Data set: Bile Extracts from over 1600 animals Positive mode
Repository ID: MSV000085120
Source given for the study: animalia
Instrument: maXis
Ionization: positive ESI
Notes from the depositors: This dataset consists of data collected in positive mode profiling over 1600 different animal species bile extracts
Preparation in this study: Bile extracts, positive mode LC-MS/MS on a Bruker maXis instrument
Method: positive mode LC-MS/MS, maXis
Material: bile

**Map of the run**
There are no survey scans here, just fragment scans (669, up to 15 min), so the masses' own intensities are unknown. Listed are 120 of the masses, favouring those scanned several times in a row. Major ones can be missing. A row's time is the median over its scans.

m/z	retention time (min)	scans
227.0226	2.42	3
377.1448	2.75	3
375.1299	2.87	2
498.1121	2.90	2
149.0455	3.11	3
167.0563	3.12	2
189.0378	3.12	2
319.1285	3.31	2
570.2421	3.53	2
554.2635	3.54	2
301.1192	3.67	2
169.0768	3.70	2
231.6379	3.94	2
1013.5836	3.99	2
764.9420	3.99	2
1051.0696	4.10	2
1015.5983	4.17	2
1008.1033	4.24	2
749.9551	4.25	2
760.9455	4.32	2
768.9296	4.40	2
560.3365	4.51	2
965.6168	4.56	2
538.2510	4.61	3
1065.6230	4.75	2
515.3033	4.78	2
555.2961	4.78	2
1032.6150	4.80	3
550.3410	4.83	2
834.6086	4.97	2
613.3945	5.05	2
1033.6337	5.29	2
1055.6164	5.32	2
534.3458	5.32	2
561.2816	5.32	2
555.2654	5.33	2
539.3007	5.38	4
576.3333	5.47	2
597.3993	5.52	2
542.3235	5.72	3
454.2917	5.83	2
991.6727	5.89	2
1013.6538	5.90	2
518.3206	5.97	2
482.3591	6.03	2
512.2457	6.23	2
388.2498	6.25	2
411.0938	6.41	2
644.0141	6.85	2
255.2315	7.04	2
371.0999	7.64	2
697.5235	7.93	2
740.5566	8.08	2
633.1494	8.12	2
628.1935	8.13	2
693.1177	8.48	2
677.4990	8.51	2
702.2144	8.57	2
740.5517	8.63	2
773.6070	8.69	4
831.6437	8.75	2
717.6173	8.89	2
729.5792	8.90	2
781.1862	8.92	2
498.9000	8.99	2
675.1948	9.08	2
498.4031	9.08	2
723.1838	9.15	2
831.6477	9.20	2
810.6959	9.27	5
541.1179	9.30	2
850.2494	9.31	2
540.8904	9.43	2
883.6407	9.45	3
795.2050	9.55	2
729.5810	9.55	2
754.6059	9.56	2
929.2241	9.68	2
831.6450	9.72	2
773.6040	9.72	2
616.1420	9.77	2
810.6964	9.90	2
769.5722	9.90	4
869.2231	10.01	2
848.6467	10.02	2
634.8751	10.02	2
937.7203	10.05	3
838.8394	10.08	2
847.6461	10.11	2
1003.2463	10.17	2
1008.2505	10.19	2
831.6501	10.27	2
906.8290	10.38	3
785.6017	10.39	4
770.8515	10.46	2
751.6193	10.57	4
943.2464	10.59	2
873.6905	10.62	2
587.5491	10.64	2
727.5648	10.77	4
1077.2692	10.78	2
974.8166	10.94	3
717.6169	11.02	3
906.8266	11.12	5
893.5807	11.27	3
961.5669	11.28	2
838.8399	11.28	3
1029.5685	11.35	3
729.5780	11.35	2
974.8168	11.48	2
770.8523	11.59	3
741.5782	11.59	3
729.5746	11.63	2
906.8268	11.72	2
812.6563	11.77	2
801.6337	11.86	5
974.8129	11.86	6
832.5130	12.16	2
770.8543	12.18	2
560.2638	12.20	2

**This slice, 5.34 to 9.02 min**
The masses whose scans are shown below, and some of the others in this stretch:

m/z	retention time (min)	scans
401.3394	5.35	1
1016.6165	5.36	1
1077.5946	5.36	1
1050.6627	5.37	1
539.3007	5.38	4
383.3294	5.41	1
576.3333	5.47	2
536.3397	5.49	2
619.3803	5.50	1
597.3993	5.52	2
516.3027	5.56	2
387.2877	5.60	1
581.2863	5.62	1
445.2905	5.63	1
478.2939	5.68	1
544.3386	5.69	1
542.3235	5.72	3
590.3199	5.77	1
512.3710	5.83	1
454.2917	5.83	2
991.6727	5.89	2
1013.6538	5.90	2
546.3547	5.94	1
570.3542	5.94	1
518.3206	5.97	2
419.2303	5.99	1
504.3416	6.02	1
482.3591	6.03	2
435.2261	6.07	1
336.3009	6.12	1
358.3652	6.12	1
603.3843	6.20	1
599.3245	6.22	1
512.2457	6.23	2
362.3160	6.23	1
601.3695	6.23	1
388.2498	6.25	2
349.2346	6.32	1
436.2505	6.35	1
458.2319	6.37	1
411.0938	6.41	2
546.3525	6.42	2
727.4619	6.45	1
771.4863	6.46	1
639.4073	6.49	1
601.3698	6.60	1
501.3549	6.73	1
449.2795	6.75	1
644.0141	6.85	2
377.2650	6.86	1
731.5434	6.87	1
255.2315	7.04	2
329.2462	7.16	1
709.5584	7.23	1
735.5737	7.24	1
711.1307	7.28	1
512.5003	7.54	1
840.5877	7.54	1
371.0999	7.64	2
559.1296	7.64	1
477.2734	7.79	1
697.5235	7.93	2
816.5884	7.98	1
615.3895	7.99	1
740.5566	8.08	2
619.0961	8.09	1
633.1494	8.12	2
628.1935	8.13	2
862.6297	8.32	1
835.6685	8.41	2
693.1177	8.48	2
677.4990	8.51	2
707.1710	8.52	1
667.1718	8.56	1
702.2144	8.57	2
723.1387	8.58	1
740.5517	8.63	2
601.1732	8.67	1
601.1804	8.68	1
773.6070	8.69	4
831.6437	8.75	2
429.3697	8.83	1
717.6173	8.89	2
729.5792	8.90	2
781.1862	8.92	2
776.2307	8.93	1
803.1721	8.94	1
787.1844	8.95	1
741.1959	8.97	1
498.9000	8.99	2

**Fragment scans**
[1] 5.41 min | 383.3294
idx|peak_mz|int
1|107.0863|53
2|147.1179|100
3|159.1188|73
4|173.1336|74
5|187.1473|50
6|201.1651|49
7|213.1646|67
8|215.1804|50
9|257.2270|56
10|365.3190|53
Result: The ion is C27H43O+. (p = 1.00).
Assigned peaks: 107.0863 C8H11+; 187.1473 C14H19+; 213.1646 C16H21+; 215.1804 C16H23+; 257.2270 C19H29+; 365.3190 C27H41+ (H2O lost)

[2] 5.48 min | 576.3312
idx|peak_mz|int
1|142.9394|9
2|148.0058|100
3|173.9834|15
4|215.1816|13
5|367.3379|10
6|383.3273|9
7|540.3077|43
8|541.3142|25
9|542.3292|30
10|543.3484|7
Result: The ion is C30H51NNaO6S+. (p = 0.97).
Assigned peaks: 148.0058 C4H6NO3S+; 173.9834 C3H5NNaO4S+; 367.3379 C24H47S+; 383.3273 C25H44NaO+

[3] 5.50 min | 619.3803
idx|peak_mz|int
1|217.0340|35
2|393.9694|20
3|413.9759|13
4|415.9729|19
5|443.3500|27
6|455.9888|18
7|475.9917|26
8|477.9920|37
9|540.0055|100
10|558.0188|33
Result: Tentative composition C35H55O9+. A better scan would help confirm this. Much of the strong signal is not assigned to this ion.

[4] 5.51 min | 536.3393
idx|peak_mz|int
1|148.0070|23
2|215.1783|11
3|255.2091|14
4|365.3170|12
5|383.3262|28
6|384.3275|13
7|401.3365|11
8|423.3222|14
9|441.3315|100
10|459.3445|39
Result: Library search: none. No confident formula.

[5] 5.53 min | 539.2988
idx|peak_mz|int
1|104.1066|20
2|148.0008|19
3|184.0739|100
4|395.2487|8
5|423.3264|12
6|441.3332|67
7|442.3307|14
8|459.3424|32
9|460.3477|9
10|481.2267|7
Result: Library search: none. No confident formula. Neutral losses: SO3 to 459.3424. Small ions: 104.1066 C5H14NO+. Possible markers: 104.1066 (choline).

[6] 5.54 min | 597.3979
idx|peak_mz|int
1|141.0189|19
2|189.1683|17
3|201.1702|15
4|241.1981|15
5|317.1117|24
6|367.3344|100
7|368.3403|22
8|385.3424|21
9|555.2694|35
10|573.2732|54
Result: Tentative composition C33H57O9+. Much of the strong signal is not assigned to this ion.

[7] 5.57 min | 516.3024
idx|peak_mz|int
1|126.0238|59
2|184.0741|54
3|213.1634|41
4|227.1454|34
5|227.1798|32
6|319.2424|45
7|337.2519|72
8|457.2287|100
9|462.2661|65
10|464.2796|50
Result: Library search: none. No confident formula. Neutral losses: C3H9N to 457.2287.

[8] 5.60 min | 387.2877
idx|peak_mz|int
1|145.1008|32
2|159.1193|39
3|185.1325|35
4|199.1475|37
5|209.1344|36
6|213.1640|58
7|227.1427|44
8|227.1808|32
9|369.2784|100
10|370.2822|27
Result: The ion is C25H39O3+. (p = 1.00). Class: Steroids and steroid derivatives.
Assigned peaks: 145.1008 C11H13+; 185.1325 C14H17+; 199.1475 C15H19+; 213.1640 C16H21+; 227.1427 C16H19O+; 369.2784 C25H37O2+ (H2O lost)

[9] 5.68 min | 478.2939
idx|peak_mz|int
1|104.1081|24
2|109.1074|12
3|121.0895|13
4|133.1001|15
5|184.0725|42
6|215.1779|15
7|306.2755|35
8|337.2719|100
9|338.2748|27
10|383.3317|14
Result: Tentative composition C23H45NO7P+.

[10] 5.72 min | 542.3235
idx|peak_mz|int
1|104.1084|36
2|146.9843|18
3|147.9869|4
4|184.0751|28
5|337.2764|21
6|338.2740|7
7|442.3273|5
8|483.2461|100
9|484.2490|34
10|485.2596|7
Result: The ion is C26H50NNaO7P+.

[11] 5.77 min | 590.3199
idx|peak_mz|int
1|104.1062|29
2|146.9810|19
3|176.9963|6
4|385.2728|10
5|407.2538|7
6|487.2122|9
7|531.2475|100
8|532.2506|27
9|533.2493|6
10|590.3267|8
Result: Tentatively the lipid LPC 22:6 (C30H50NO7P, [M+Na]+). (p = 0.61).
Assigned peaks: 104.1062 C5H14NO+; 146.9810 C2H5NaO4P+; 407.2538 C18H41NaO6P+; 531.2475 C27H41NaO7P+ (C3H9N lost); 590.3267 precursor

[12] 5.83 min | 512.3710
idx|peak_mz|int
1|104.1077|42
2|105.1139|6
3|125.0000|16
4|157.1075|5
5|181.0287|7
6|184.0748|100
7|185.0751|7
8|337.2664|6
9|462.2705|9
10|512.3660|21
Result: Likely formula C25H54NO7P ([M+H]+, ion C25H55NO7P+).

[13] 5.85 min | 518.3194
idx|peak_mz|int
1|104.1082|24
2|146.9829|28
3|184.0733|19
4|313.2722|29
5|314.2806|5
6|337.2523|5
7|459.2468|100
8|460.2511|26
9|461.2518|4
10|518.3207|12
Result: Tentatively the lipid LPC 16:0 (C24H50NO7P, [M+Na]+). A better scan would help confirm this. (p = 0.60).
Assigned peaks: 459.2468 C21H41NaO7P+ (C3H9N lost); 518.3207 precursor

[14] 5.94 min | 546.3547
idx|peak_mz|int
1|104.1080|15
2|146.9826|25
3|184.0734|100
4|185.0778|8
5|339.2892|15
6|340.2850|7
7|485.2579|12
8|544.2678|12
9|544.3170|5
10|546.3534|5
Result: Likely formula C28H52NO7P ([M+H]+, ion C28H53NO7P+). (p = 0.90).
Assigned peaks: 104.1080 C5H14NO+; 184.0734 C5H15NO4P+; 339.2892 C21H39O3+; 340.2850 C20H38NO3+; 546.3534 precursor

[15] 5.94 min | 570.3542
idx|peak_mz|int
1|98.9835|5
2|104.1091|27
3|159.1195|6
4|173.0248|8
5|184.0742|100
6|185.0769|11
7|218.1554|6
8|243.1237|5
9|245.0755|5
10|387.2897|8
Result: Likely the lipid LPC 22:5 (C30H52NO7P, [M+H]+). (p = 0.76).
Assigned peaks: 98.9835 H4O4P+; 184.0742 C5H15NO4P+; 387.2897 C25H39O3+

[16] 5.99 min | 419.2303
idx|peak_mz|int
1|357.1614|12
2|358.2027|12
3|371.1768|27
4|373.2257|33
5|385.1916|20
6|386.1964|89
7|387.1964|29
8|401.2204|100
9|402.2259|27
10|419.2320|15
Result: The ion is C26H31N2O3+.

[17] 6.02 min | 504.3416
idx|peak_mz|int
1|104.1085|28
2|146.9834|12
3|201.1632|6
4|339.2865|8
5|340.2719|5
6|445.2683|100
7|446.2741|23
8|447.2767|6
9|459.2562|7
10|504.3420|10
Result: Tentatively the lipid LPC O-16:0 (C24H52NO6P, [M+Na]+). (p = 0.58).
Assigned peaks: 146.9834 C4H4O4P+; 201.1632 C15H21+; 339.2865 C19H40NaO3+; 445.2683 C21H43NaO6P+ (C3H9N lost); 504.3420 precursor

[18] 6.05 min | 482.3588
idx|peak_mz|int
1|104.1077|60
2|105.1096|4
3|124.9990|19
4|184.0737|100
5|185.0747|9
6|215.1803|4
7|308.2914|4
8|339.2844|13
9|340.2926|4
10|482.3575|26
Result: Appears at about the same time as scan 17, and together they fit one molecule, C24H52NO6P, as [M+Na]+ there and [M+H]+ here. The ion is then C24H53NO6P+.
Assigned peaks: 104.1077 C5H14NO+; 124.9990 C2H6O4P+; 184.0737 C5H15NO4P+; 482.3575 precursor

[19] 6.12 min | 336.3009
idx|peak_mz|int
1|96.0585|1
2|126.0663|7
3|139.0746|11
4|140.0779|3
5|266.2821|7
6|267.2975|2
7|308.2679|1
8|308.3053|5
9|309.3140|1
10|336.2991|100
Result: Tentative composition C20H38N3O+. A better scan would help confirm this. (p = 0.72).
Assigned peaks: 126.0663 C5H8N3O+; 139.0746 C6H9N3O+•; 308.3053 C19H38N3+ (CO lost); 336.2991 precursor

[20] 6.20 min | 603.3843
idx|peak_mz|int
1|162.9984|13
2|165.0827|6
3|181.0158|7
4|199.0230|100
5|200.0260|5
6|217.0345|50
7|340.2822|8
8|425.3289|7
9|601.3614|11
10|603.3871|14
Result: Tentative composition C33H56NaO8+. (p = 0.59).
Assigned peaks: 199.0230 C8H7O6+; 217.0345 C8H9O7+; 603.3871 precursor

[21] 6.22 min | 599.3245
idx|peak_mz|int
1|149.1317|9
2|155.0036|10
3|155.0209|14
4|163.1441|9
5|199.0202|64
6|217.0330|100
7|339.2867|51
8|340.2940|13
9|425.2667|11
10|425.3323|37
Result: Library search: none. No confident formula. Small ions: 163.1441 C7H19N2O2+.

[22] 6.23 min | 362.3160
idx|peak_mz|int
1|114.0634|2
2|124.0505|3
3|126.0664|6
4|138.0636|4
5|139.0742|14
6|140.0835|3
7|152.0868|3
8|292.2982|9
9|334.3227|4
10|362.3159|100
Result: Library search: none. No confident formula. Neutral losses: CO to 334.3227. Small ions: 126.0664 C5H8N3O+, 124.0505 C5H6N3O+.

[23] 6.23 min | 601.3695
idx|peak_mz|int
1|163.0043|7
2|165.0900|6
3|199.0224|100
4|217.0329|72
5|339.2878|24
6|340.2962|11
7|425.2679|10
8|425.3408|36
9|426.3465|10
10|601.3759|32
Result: Likely formula C33H54O8 ([M+Na]+, ion C33H54NaO8+).

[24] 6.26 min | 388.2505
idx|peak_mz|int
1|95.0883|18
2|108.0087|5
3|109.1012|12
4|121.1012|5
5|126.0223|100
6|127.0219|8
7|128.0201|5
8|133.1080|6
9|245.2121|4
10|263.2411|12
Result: Likely the lipid FA 18:2 amide of taurine (C20H37NO4S, [M+H]+). A better scan would help confirm this. (p = 0.71).
Assigned peaks: 109.1012 C8H13+; 121.1012 C9H13+; 126.0223 C2H8NO3S+; 127.0219 C6H7OS+; 245.2121 C14H29O3+

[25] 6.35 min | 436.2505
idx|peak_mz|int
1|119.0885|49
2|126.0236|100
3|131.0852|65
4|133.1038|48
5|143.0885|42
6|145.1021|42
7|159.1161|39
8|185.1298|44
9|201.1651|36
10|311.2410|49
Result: Tentatively the lipid FA 22:6 amide of taurine (C24H37NO4S, [M+H]+). (p = 0.65).
Assigned peaks: 119.0885 C6H15S+; 131.0852 C10H11+; 133.1038 C7H17S+; 143.0885 C8H15S+; 145.1021 C11H13+; 159.1161 C12H15+; 311.2410 C19H35OS+

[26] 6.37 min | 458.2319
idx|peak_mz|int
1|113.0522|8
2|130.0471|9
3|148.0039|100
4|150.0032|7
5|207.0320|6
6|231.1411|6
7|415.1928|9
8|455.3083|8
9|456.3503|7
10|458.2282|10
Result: Elutes with scan 25, and the two masses fit one molecule, C24H37NO4S, as [M+H]+ there and [M+Na]+ here. Tentatively the lipid FA 22:6 amide of taurine (C24H37NO4S, [M+Na]+). Another ion of the same compound would help confirm this. (p = 0.61).
Assigned peaks: 130.0471 C3H9NNaO3+; 231.1411 C12H23O2S+; 415.1928 C22H32NaO4S+ (C2H5N lost); 458.2282 precursor

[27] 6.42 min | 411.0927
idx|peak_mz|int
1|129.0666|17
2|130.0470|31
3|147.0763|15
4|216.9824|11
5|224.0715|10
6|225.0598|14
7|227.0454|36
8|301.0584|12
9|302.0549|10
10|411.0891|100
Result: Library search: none. No confident formula. Small ions: 147.0763 C5H11N2O3+.

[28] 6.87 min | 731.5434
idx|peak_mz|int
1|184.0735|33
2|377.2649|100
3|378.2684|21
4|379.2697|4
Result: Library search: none. Tentative formulas, best first: C38H76N4O7P+, score 0.09.

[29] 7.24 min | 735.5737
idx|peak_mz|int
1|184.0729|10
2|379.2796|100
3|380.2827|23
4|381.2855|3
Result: The ion is C42H80NaO8+.

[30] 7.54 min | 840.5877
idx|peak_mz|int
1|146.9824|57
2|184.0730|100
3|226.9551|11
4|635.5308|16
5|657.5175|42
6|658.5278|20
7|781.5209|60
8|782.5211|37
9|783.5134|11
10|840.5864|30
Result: Tentative composition C48H84NNaO7P+. (p = 0.79). Class: Glycerophospholipids.
Assigned peaks: 146.9824 C2H5NaO4P+; 782.5211 C45H76NaO7P+•; 840.5864 precursor

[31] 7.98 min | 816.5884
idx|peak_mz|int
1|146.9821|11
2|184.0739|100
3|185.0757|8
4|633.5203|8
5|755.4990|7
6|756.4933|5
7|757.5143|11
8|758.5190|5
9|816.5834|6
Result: Tentative composition C46H84NNaO7P+. (p = 0.85).
Assigned peaks: 146.9821 C2H5NaO4P+; 757.5143 C43H75NaO7P+ (C3H9N lost); 816.5834 precursor

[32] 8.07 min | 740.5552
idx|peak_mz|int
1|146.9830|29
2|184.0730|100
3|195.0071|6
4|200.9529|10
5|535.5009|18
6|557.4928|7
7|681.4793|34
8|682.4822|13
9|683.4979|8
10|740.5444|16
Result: Tentative composition C40H80NNaO7P+. (p = 0.76). Class: Glycerophospholipids.
Assigned peaks: 683.4979 C37H73NaO7P+ (C3H7N lost)

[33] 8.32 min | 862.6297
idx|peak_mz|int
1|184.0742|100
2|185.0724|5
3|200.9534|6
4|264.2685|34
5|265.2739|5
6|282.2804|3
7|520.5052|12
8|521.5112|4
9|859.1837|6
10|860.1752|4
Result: Level 3: PC 42:6 | C50H88NO8P | [M+H]+.
Assigned peaks: 184.0742 C5H15NO4P+; 264.2685 C18H34N+

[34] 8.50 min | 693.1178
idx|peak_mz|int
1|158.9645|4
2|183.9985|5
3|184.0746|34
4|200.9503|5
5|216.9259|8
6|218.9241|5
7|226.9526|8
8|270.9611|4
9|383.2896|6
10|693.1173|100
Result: Reads as inorganic or metal-containing ion. A better scan would help confirm this. (p = 0.78)

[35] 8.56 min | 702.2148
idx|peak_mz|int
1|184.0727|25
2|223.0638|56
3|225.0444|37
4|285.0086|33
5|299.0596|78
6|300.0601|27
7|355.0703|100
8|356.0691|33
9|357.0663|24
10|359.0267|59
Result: Reads as siloxane background ion. (p = 0.95)

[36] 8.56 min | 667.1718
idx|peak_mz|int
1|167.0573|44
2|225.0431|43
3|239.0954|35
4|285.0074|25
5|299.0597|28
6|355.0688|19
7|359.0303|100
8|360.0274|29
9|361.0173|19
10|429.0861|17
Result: Reads as siloxane background ion. (p = 0.95)

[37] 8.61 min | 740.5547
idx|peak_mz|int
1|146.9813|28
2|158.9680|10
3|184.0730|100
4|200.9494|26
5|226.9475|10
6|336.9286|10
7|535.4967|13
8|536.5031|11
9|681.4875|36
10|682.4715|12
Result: Tentative composition C40H80NNaO7P+. (p = 0.63). Class: Glycerophospholipids.
Assigned peaks: 146.9813 C2H5NaO4P+

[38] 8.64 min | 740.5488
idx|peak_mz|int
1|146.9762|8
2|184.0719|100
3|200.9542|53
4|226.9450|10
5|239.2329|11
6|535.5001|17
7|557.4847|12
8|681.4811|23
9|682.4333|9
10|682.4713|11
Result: Tentative composition C42H77NO7P+. What was isolated is the M+2 isotope of that ion.

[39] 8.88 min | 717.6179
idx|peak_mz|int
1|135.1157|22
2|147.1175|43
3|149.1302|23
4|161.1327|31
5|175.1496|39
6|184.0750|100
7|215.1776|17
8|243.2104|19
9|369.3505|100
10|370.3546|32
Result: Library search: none. No confident formula. Small ions: 161.1327 C12H17+, 147.1175 C11H15+.

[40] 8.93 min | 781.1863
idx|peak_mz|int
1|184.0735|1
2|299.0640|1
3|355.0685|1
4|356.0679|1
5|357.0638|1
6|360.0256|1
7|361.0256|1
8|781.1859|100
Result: Reads as siloxane background ion. (p = 0.95)

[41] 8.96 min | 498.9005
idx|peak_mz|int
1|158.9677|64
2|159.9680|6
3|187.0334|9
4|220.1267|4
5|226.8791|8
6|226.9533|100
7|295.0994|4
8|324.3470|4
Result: Reads as salt cluster ion. A better scan would help confirm this. (p = 0.78)

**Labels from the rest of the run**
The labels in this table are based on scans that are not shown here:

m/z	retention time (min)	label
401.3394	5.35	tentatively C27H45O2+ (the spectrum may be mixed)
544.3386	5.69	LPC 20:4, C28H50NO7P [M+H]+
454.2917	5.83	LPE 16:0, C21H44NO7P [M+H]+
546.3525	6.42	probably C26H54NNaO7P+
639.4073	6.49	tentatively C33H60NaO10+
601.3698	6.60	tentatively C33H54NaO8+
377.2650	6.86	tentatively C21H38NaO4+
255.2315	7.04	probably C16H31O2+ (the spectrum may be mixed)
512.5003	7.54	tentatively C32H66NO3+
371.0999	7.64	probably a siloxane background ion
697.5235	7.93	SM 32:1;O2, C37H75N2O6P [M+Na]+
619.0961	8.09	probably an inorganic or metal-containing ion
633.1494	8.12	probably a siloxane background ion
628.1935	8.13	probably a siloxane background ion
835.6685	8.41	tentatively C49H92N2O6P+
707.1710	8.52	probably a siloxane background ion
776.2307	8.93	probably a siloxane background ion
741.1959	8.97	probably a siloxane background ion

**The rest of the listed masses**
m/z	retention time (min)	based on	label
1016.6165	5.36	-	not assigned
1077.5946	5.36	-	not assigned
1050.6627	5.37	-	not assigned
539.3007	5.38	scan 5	not assigned
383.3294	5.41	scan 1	C27H43O+
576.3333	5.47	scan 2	C30H51NNaO6S+
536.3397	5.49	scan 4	not assigned
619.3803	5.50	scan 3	tentatively C35H55O9+ (the spectrum may be mixed)
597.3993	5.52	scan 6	tentatively C33H57O9+ (the spectrum may be mixed)
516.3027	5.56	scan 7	not assigned
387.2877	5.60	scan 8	C25H39O3+
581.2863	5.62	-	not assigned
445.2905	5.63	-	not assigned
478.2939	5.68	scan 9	tentatively C23H45NO7P+
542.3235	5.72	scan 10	probably C26H50NNaO7P+
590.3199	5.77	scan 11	tentatively LPC 22:6, C30H50NO7P [M+Na]+
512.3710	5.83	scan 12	probably C25H54NO7P [M+H]+
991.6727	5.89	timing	probably [2M+H]+ of the molecule that gives 518.3206 (tentatively LPC 16:0)
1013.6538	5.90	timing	probably [2M+Na]+ of the molecule that gives 518.3206 (tentatively LPC 16:0)
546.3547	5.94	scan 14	probably C28H52NO7P [M+H]+
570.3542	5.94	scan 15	likely LPC 22:5, C30H52NO7P [M+H]+
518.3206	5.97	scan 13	tentatively LPC 16:0, C24H50NO7P [M+Na]+
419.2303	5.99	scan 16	probably C26H31N2O3+
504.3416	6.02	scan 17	tentatively LPC O-16:0, C24H52NO6P [M+Na]+
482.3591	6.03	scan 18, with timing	probably [M+H]+ of the molecule that gives 504.3416 (tentatively LPC O-16:0)
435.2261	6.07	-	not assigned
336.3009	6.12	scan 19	tentatively C20H38N3O+
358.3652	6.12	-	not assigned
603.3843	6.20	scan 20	tentatively C33H56NaO8+
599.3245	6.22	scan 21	not assigned
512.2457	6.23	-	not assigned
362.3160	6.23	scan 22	not assigned
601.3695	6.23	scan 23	probably C33H54O8 [M+Na]+
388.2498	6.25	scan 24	likely FA 18:2 amide of taurine, C20H37NO4S [M+H]+
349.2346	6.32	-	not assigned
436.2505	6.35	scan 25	tentatively FA 22:6 amide of taurine, C24H37NO4S [M+H]+
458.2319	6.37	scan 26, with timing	probably [M+Na]+ of the molecule that gives 436.2505 (tentatively FA 22:6 amide of taurine)
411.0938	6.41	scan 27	not assigned
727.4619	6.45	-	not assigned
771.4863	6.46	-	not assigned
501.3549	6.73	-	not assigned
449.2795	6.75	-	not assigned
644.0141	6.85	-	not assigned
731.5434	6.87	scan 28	not assigned
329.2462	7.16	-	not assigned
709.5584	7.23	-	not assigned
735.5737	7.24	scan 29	probably C42H80NaO8+
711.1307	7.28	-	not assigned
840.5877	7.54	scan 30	tentatively C48H84NNaO7P+
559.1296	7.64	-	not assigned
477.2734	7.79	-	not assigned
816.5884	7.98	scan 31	tentatively C46H84NNaO7P+
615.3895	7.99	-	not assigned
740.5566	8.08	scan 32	tentatively C40H80NNaO7P+
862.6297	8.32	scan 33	PC 42:6, C50H88NO8P [M+H]+
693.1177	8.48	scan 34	probably an inorganic or metal-containing ion
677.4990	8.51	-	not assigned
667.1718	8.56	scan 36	probably a siloxane background ion
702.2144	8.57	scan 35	probably a siloxane background ion
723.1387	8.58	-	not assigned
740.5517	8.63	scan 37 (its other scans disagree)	tentatively C40H80NNaO7P+
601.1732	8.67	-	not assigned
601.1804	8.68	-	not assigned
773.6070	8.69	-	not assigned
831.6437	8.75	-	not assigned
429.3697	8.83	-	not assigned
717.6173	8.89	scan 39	not assigned
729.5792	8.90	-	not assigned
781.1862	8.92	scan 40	probably a siloxane background ion
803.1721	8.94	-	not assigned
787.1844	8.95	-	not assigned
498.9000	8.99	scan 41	probably a salt cluster ion

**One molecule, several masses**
- At 5.97 min, 3 masses probably come from one molecule, tentatively LPC 16:0 (C24H50NO7P): 518.3206 [M+Na]+, 991.6727 [2M+H]+ and 1013.6538 [2M+Na]+.
- At 6.02 min, 2 masses probably come from one molecule, tentatively LPC O-16:0 (C24H52NO6P): 504.3416 [M+Na]+ and 482.3591 [M+H]+.
- At 6.35 min, 2 masses probably come from one molecule, tentatively FA 22:6 amide of taurine (C24H37NO4S): 436.2505 [M+H]+ and 458.2319 [M+Na]+.